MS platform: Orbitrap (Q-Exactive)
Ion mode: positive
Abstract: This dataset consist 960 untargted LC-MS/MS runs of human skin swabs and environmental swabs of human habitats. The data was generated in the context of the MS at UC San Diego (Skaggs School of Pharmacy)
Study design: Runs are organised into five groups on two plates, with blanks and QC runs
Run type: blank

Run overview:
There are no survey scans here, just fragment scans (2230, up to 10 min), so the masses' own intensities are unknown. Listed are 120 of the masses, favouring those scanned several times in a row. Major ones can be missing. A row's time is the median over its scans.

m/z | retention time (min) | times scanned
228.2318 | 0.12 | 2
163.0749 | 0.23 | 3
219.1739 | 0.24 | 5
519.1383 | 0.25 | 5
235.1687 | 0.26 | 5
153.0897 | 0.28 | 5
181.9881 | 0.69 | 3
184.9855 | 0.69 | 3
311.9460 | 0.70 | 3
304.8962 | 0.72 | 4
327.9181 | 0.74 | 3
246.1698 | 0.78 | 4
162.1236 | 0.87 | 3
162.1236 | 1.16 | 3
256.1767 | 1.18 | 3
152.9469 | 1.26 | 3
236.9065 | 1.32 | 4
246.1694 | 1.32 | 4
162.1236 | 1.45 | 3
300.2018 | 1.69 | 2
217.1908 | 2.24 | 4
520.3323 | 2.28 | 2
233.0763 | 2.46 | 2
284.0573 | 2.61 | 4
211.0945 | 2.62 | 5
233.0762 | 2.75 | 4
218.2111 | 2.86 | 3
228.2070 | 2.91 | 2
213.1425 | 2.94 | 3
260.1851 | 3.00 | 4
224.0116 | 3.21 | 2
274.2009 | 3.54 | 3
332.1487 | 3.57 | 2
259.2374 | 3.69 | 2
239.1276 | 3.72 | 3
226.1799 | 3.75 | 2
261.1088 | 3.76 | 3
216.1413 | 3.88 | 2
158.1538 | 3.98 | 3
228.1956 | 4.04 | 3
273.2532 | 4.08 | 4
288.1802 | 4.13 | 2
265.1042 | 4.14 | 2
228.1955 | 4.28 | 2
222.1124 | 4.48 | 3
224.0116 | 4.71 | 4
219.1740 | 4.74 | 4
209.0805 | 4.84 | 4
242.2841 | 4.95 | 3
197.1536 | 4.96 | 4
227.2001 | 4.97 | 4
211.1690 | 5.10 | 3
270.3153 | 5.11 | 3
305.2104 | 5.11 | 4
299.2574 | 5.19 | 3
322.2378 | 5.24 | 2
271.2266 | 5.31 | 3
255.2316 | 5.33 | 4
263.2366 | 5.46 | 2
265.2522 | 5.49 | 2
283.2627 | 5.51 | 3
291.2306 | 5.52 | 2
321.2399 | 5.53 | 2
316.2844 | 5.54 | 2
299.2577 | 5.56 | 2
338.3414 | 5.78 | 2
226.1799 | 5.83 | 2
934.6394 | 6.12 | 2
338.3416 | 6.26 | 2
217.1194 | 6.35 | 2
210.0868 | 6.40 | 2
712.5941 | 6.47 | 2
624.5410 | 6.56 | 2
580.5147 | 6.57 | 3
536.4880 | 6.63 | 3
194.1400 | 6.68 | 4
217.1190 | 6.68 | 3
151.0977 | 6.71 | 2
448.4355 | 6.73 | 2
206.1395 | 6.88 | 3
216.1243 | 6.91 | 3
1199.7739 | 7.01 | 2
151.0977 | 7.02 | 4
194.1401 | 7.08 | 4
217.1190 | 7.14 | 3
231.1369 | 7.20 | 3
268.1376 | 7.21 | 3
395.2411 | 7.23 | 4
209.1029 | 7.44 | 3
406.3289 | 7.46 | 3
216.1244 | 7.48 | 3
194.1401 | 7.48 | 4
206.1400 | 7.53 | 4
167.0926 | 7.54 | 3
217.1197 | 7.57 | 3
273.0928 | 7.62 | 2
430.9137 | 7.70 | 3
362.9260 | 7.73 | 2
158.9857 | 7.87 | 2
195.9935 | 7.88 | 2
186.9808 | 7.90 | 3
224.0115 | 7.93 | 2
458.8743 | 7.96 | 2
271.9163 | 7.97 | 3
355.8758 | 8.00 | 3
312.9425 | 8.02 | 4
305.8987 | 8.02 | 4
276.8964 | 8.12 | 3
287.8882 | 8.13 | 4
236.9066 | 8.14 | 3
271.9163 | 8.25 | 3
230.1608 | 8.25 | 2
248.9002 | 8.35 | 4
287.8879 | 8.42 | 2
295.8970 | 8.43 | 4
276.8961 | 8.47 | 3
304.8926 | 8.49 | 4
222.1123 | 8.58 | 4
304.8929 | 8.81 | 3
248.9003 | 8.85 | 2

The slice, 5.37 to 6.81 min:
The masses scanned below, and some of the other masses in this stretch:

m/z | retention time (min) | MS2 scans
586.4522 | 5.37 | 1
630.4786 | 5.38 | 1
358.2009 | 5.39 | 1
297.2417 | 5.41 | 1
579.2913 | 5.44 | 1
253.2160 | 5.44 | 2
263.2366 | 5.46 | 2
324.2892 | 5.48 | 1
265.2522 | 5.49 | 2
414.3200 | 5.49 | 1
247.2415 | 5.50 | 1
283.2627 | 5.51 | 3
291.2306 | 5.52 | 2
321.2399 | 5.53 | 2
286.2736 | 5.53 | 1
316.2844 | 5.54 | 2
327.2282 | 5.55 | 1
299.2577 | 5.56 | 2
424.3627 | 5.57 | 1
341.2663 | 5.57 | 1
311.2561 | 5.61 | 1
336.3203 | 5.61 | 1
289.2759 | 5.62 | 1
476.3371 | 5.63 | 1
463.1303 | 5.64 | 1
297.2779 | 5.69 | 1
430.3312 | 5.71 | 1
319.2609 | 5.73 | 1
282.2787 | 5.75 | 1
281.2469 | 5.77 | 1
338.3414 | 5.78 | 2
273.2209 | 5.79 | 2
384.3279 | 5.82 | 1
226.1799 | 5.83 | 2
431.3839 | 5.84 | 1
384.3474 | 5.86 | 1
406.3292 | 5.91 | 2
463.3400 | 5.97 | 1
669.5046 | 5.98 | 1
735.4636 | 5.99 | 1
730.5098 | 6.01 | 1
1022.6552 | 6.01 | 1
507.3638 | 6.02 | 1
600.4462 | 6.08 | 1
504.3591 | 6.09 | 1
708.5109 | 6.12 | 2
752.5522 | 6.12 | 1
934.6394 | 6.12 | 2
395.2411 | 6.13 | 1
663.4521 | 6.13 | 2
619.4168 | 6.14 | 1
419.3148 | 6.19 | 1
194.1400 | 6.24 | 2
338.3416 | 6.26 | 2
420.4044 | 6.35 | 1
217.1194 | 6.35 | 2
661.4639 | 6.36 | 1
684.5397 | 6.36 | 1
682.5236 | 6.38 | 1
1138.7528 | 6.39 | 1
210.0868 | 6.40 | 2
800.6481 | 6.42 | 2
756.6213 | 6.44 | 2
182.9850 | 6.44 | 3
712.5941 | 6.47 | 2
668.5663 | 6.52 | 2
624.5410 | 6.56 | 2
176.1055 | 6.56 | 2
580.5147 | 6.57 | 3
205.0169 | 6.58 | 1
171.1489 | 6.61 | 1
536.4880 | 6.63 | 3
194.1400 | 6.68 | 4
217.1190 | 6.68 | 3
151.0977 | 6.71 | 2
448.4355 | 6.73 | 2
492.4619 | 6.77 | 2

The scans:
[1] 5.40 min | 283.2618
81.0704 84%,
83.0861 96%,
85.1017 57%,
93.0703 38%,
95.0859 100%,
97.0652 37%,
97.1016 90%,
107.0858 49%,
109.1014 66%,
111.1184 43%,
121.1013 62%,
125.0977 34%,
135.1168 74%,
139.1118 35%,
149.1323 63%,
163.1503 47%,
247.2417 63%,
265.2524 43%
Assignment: Likely formula C18H34O2 ([M+H]+, ion C18H35O2+). Estimated probability 0.87. Likely class: Fatty Acyls.
Annotated peaks:
- 81.0704: C6H9+
- 83.0861: C6H11+
- 85.1017: C6H13+ (C12H22O2 lost)
- 93.0703: C7H9+
- 95.0859: C7H11+ (C11H24O2 lost)
- 97.0652: C6H9O+ (C12H26O lost)
- 97.1016: C7H13+ (C11H22O2 lost)
- 107.0858: C8H11+
- 109.1014: C8H13+ (C10H22O2 lost)
- 121.1013: C9H13+
- 135.1168: C10H15+
- 139.1118: C9H15O+ (C9H20O lost)
- 149.1323: C11H17+
- 247.2417: C18H31+ (2 H2O lost)
- 265.2524: C18H33O+ (H2O lost)

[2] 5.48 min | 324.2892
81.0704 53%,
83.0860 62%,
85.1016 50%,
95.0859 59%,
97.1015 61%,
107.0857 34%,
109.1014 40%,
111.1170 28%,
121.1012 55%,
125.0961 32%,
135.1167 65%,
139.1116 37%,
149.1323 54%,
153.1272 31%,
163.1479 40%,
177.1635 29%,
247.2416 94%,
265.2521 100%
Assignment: The ion is C20H38NO2+. Estimated probability 0.98.
Annotated peaks:
- 81.0704: C6H9+
- 83.0860: C6H11+
- 85.1016: C6H13+
- 95.0859: C7H11+
- 97.1015: C7H13+
- 107.0857: C8H11+
- 109.1014: C8H13+
- 111.1170: C8H15+
- 121.1012: C9H13+
- 125.0961: C8H13O+ (C12H25NO lost)
- 135.1167: C10H15+ (C10H23NO2 lost)
- 139.1116: C9H15O+ (C11H23NO lost)
- 149.1323: C11H17+ (C9H21NO2 lost)
- 153.1272: C10H17O+ (C10H21NO lost)
- 163.1479: C12H19+ (C8H19NO2 lost)
- 177.1635: C13H21+ (C7H17NO2 lost)
- 247.2416: C18H31+ (C2H7NO2 lost)

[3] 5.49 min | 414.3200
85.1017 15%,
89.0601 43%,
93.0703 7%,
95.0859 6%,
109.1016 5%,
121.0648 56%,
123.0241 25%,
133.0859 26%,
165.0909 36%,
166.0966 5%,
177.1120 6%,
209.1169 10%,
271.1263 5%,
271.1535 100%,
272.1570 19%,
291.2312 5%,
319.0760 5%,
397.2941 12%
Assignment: The ion is C23H44NO5+. Estimated probability 1.00.
Annotated peaks:
- 85.1017: C6H13+
- 93.0703: C7H9+
- 95.0859: C7H11+
- 109.1016: C8H13+
- 121.0648: C8H9O+
- 165.0909: C10H13O2+
- 209.1169: C12H17O3+

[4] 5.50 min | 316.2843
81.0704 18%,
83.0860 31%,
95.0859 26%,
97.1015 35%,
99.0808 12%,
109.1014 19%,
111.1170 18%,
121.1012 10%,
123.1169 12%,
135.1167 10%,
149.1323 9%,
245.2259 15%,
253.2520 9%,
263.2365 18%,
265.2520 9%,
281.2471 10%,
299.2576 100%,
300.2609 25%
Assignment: Likely formula C18H34O3 ([M+NH4]+, ion C18H38NO3+). Estimated probability 0.94. Likely class: Fatty Acyls.
Structure candidates for C18H34O3 [M+NH4]+, most likely first:
- FA 18:1+1O, CCCCCCCCC1OC1CCCCCCCC(=O)O (0.29)
- 10-Oxooctadecanoic acid, CCCCCCCCC(=O)CCCCCCCCC(=O)O (0.25)
- 9-Oxooctadecanoic acid, CCCCCCCCCC(=O)CCCCCCCC(=O)O (0.04)
- something else (0.42)
Annotated peaks:
- 81.0704: C6H9+
- 83.0860: C6H11+
- 95.0859: C7H11+
- 97.1015: C7H13+
- 99.0808: C6H11O+
- 109.1014: C8H13+
- 111.1170: C8H15+
- 121.1012: C9H13+
- 123.1169: C9H15+
- 135.1167: C10H15+
- 149.1323: C11H17+

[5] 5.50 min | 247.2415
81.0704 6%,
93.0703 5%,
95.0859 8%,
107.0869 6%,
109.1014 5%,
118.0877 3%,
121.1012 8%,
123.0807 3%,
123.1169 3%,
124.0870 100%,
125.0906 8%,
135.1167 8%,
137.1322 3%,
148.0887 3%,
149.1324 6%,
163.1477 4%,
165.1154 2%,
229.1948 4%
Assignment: The ion is C18H31+. Some main peaks are unassigned, so the spectrum may be mixed.

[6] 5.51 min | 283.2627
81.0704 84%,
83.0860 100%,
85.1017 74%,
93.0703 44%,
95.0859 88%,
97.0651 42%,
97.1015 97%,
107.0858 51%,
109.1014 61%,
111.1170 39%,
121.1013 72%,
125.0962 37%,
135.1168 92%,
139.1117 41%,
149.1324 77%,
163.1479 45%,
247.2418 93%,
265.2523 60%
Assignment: The ion is C18H35O2+. Estimated probability 1.00.
Annotated peaks:
- 81.0704: C6H9+
- 83.0860: C6H11+
- 85.1017: C6H13+ (C12H22O2 lost)
- 93.0703: C7H9+
- 95.0859: C7H11+ (C11H24O2 lost)
- 97.0651: C6H9O+ (C12H26O lost)
- 97.1015: C7H13+ (C11H22O2 lost)
- 107.0858: C8H11+
- 109.1014: C8H13+ (C10H22O2 lost)
- 111.1170: C8H15+ (C10H20O2 lost)
- 121.1013: C9H13+
- 125.0962: C8H13O+ (C10H22O lost)
- 135.1168: C10H15+
- 139.1117: C9H15O+ (C9H20O lost)
- 149.1324: C11H17+
- 247.2418: C18H31+ (2 H2O lost)
- 265.2523: C18H33O+ (H2O lost)

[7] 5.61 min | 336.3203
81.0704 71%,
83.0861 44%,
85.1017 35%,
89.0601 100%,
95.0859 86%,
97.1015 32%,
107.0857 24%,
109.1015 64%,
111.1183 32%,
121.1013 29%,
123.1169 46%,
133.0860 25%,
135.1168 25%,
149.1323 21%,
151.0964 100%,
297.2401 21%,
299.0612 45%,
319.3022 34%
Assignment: Small ions: 135.1168 C10H15+, 133.0860 C6H13O3+, 123.1169 C9H15+, 121.1013 C9H13+, 109.1015 C8H13+, 107.0857 C8H11+, 97.1015 C7H13+, 95.0859 C7H11+, 89.0601 C4H9O2+, 85.1017 C6H13+, 83.0861 C6H11+, 81.0704 C6H9+. No confident formula. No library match.

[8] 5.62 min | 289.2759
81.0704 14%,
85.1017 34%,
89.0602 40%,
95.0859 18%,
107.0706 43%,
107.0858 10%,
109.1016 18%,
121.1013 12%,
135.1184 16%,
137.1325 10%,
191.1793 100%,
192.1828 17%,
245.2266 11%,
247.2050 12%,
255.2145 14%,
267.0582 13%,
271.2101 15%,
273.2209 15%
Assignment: Small ions: 107.0706 C4H11O3+, 89.0602 C4H9O2+, 85.1017 C6H13+, 81.0704 C6H9+. No confident formula. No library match.

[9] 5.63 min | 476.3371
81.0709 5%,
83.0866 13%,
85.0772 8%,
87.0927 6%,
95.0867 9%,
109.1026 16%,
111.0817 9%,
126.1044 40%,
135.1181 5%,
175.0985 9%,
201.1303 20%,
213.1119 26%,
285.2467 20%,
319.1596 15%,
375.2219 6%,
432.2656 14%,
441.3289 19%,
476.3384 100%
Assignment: Best ion formula, uncertain: C28H46NO5+. A better scan would help confirm this.

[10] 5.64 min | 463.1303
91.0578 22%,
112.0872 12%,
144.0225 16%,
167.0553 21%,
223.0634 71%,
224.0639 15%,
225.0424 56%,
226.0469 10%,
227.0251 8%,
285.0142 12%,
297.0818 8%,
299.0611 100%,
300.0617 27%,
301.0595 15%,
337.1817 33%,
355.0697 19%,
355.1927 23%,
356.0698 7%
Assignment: Likely siloxane background ion. Estimated probability 0.78.

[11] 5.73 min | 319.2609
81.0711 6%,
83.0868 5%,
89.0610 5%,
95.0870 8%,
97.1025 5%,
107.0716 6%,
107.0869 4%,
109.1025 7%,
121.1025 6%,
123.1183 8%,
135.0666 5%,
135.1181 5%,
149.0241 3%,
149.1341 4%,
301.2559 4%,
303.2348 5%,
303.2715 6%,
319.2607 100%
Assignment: The ion is C19H36NaO2+. A better scan would help confirm this.

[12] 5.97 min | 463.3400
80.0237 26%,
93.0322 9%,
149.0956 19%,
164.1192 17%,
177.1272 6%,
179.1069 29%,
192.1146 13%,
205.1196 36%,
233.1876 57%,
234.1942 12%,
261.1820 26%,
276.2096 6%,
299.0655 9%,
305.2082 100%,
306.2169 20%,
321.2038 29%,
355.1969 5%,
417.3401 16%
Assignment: Best ion formula, uncertain: C28H47O5+. A better scan would help confirm this.

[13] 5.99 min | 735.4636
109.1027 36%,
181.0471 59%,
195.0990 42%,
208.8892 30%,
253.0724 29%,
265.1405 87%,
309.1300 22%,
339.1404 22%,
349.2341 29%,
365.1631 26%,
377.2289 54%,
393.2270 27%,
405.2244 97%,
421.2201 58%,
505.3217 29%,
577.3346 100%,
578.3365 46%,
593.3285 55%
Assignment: Best ion formula, uncertain: C39H68NaO11+. Another ion of the same compound would help confirm this.

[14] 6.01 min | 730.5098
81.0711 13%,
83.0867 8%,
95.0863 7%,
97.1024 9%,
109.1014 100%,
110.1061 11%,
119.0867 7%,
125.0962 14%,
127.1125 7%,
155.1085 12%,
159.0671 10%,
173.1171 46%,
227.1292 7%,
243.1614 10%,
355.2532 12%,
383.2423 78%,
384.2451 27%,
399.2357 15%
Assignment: Likely formula C39H68O11 ([M+NH4]+, ion C39H72NO11+). Estimated probability 0.79.
Annotated peaks:
- 83.0867: C6H11+
- 95.0863: C7H11+
- 109.1014: C8H13+
- 119.0867: C9H11+
- 125.0962: C8H13O+
- 127.1125: C8H15O+
- 173.1171: C9H17O3+
- 227.1292: C12H19O4+

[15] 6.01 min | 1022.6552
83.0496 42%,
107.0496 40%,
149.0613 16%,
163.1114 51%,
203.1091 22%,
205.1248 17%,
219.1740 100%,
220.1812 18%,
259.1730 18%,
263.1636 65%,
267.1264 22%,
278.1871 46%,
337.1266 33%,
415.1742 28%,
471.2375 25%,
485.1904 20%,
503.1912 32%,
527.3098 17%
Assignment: Small ions: 107.0496 C7H7O+, 83.0496 C5H7O+. No confident formula. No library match.

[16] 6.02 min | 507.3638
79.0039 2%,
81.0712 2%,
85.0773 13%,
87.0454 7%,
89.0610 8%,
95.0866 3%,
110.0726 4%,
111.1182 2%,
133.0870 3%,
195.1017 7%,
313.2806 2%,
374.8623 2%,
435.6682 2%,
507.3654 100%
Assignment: Best ion formula, uncertain: C28H52NaO6+. Another ion of the same compound would help confirm this.

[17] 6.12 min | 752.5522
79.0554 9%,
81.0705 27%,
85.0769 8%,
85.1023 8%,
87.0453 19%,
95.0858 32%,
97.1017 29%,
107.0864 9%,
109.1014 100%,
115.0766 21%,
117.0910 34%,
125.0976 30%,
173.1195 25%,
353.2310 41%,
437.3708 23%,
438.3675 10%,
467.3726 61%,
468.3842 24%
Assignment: Small ions: 117.0910 C6H13O2+, 109.1014 C8H13+, 97.1017 C7H13+, 95.0858 C7H11+, 81.0705 C6H9+. No confident formula. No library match.

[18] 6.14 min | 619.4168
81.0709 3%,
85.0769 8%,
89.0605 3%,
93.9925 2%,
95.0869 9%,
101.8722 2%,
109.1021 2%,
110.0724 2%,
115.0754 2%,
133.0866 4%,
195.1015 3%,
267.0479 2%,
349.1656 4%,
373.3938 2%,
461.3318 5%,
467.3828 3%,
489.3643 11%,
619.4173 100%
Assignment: Best ion formula, uncertain: C31H64KO9+. Another ion of the same compound would help confirm this.

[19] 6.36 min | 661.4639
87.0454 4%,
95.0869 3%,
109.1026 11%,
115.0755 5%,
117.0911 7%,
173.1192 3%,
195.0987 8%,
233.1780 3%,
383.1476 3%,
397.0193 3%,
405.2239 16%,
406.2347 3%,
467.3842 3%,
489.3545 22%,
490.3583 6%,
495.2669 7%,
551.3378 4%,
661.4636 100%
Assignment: Best ion formula, uncertain: C37H66NaO8+.

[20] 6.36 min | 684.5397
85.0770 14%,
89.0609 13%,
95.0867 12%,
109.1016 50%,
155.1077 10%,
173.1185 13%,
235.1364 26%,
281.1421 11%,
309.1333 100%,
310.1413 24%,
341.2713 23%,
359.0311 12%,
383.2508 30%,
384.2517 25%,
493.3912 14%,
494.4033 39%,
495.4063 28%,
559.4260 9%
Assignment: Best ion formula, uncertain: C39H74NO8+. Estimated probability 0.64.
Annotated peaks:
- 95.0867: C7H11+
- 109.1016: C8H13+
- 155.1077: C9H15O2+
- 173.1185: C9H17O3+
- 235.1364: C17H17N+•
- 281.1421: C18H19NO2+•
- 309.1333: C16H21O6+
- 310.1413: C16H22O6+•
- 341.2713: C23H35NO+•
- 384.2517: C21H36O6+•
- 493.3912: C30H53O5+ (C9H21NO3 lost)
- 495.4063: C30H55O5+ (C9H19NO3 lost)

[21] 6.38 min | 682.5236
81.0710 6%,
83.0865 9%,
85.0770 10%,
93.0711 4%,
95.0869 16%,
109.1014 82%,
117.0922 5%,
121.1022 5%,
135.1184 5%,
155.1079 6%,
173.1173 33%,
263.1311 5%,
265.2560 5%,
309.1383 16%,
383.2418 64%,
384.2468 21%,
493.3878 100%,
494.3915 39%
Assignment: Small ions: 173.1173 C9H17O3+, 109.1014 C8H13+. No confident formula. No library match.

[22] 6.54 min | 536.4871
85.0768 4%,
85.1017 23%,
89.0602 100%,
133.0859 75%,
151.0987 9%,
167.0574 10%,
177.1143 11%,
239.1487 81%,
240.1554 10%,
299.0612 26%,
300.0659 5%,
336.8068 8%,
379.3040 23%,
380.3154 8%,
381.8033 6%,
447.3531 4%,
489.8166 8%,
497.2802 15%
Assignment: Small ions: 151.0987 C7H11N4+, 133.0859 C6H13O3+, 89.0602 C4H9O2+, 85.1017 C6H13+. No confident formula. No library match.

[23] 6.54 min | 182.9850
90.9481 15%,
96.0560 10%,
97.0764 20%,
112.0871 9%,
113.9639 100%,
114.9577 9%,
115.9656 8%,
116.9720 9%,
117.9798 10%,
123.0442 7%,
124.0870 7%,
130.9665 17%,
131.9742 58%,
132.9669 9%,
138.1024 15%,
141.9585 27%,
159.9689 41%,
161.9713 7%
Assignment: Likely inorganic or metal-containing ion. Estimated probability 0.80.

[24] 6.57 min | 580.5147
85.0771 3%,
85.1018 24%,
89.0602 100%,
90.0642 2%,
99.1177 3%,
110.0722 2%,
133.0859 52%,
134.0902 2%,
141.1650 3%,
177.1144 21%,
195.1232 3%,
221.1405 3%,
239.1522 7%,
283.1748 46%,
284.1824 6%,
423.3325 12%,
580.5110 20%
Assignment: Best ion formula, uncertain: C32H70NO7+. Estimated probability 0.82. Likely class: Organooxygen compounds.
Annotated peaks:
- 85.1018: C6H13+
- 283.1748: C12H27O7+
- 423.3325: C22H47O7+ (C10H23N lost)
- 580.5110: C32H70NO7+ (precursor)

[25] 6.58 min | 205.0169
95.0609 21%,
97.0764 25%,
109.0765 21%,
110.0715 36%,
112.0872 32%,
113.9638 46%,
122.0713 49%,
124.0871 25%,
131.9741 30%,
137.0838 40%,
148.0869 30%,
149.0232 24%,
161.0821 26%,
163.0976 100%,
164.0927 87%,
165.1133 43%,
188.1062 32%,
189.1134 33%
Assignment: No confident formula. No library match.

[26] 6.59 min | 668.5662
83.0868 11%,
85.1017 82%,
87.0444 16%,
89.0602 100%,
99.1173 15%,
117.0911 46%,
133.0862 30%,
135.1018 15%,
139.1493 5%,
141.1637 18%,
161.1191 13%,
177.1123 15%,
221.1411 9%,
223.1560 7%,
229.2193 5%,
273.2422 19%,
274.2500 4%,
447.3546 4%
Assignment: Likely formula C36H74O9 ([M+NH4]+, ion C36H78NO9+). Estimated probability 0.83.
Structure candidates for C36H74O9 [M+NH4]+, most likely first:
- CCCCCCCCCCOCCOCCOCCOCCOCCOCCOCCOCCOCCCCCCCCCC (0.26)
- CCCCCCCCCCCCCCCCCCCCOCCOCCOCCOCCOCCOCCOCCOCCO (in silico) (0.07)
- something else (0.67)
Annotated peaks:
- 85.1017: C6H13+
- 87.0444: C4H7O2+
- 99.1173: C7H15+
- 117.0911: C6H13O2+
- 135.1018: C6H15O3+
- 139.1493: C10H19+
- 141.1637: C10H21+
- 273.2422: C16H33O3+

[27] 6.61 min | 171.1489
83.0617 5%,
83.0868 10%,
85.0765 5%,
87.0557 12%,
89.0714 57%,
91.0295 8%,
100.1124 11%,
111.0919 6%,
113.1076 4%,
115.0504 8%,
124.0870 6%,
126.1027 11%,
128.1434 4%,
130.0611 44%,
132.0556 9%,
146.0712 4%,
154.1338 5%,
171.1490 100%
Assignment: Best ion formula, uncertain: C9H19N2O+.

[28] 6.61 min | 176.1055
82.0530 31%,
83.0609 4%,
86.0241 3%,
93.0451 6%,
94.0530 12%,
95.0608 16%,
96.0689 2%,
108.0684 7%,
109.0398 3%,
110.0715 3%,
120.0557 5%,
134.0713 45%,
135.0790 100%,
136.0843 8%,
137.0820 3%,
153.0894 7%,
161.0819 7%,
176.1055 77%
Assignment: Small ions: 134.0713 C7H8N3+, 120.0557 C6H6N3+. No confident formula. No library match.

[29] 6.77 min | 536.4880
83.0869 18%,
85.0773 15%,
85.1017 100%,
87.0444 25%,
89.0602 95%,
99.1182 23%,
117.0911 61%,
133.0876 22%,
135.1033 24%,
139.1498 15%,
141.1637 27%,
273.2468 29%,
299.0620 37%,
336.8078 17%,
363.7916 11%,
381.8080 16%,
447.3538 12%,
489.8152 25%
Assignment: Likely formula C30H62O6 ([M+NH4]+, ion C30H66NO6+). A better scan would help confirm this. Estimated probability 0.75.
Structure candidates for C30H62O6 [M+NH4]+, most likely first:
- CCCCCCCCCCOCCOCCOCCOCCOCCOCCCCCCCCCC (0.18)
- CCCCCCCCCCCCCCCCCCCCOCCOCCOCCOCCOCCO (in silico) (0.07)
- something else (0.75)
Annotated peaks:
- 85.1017: C6H13+
- 87.0444: C4H7O2+
- 117.0911: C6H13O2+
- 141.1637: C10H21+

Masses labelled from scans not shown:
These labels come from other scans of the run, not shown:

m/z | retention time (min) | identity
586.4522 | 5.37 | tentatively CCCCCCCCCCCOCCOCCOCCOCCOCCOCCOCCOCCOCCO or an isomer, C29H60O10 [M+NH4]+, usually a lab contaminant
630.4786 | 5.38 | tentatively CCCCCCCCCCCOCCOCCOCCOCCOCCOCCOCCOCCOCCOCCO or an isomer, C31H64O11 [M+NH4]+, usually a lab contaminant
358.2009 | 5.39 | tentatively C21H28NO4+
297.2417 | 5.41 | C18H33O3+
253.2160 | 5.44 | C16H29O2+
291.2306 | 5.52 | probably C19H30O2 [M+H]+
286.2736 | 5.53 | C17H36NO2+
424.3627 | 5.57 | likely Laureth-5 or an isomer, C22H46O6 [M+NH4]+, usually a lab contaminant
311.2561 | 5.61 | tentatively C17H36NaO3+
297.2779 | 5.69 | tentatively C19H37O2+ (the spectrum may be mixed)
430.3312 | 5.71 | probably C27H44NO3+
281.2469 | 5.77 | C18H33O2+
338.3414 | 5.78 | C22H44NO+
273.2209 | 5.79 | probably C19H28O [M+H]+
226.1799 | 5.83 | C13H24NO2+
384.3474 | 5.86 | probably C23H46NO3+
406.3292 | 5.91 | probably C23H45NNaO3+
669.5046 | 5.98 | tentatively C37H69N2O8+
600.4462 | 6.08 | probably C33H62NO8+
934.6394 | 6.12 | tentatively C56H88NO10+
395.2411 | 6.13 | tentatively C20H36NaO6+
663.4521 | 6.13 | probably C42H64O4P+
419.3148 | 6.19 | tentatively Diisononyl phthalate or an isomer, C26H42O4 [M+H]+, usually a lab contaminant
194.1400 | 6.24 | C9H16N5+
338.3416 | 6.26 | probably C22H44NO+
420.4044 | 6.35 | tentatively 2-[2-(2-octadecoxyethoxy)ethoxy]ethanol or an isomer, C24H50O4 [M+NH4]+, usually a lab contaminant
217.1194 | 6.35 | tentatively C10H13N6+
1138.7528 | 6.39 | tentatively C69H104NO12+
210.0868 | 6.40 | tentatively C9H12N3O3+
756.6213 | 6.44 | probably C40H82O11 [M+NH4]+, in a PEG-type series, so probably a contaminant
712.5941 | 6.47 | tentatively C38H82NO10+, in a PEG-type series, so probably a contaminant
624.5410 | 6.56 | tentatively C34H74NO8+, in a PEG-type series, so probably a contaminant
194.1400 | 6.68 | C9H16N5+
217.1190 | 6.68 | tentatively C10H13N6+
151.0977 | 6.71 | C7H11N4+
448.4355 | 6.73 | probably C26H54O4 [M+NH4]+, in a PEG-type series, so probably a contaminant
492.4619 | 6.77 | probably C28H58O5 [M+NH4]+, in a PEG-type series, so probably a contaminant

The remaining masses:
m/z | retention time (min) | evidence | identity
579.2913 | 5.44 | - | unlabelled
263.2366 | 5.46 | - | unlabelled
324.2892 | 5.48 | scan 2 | C20H38NO2+
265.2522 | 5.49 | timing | probably [M+H-H2O]+ of the molecule that gives 283.2627 (C18H34O2)
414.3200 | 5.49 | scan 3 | C23H44NO5+, in a PEG-type series, so probably a contaminant
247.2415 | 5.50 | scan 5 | probably C18H31+ (the spectrum may be mixed)
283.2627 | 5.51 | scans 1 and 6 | probably C18H34O2 [M+H]+
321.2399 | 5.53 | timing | probably [M+Na]+ of the molecule that gives 316.2844 (C18H34O3)
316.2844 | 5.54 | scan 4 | probably C18H34O3 [M+NH4]+
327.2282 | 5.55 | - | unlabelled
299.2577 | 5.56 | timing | probably [M+H]+ of the molecule that gives 316.2844 (C18H34O3)
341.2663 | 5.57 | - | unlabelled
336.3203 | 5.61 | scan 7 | unlabelled
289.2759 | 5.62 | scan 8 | unlabelled
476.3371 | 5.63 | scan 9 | tentatively C28H46NO5+
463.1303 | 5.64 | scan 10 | probably a siloxane background ion
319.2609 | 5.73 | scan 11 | probably C19H36NaO2+
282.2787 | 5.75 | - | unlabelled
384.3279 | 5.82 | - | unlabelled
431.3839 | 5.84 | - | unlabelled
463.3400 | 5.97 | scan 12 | tentatively C28H47O5+
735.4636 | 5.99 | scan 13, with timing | probably [M+Na]+ of the molecule that gives 730.5098 (C39H68O11)
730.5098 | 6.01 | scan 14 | probably C39H68O11 [M+NH4]+
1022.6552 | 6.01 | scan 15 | unlabelled
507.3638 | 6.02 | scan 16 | tentatively C28H52NaO6+
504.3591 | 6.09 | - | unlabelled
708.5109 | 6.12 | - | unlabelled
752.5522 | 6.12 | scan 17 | unlabelled
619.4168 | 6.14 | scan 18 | tentatively C31H64KO9+
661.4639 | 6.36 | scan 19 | tentatively C37H66NaO8+
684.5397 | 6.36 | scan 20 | tentatively C39H74NO8+
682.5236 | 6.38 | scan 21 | unlabelled
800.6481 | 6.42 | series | likely a PEG-type polymer or detergent, in a series 44.026 Da apart in neutral mass
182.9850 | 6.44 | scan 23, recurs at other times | probably an inorganic or metal-containing ion (perhaps background, or a peak's tail)
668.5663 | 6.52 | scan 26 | probably C36H74O9 [M+NH4]+, in a PEG-type series, so probably a contaminant
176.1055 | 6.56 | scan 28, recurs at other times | unlabelled (perhaps background, or a peak's tail)
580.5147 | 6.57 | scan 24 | tentatively C32H70NO7+, in a PEG-type series, so probably a contaminant
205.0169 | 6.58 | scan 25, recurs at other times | unlabelled (perhaps background, or a peak's tail)
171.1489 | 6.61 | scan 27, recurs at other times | tentatively C9H19N2O+ (perhaps background, or a peak's tail)
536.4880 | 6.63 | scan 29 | probably C30H62O6 [M+NH4]+, in a PEG-type series, so probably a contaminant

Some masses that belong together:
- At 5.51 min, 2 masses probably come from one molecule, C18H34O2: 283.2627 [M+H]+ and 265.2522 [M+H-H2O]+.
- At 5.54 min, 3 masses probably come from one molecule, C18H34O3: 316.2844 [M+NH4]+, 299.2577 [M+H]+ and 321.2399 [M+Na]+.
- At 6.01 min, 2 masses probably come from one molecule, C39H68O11: 730.5098 [M+NH4]+ and 735.4636 [M+Na]+.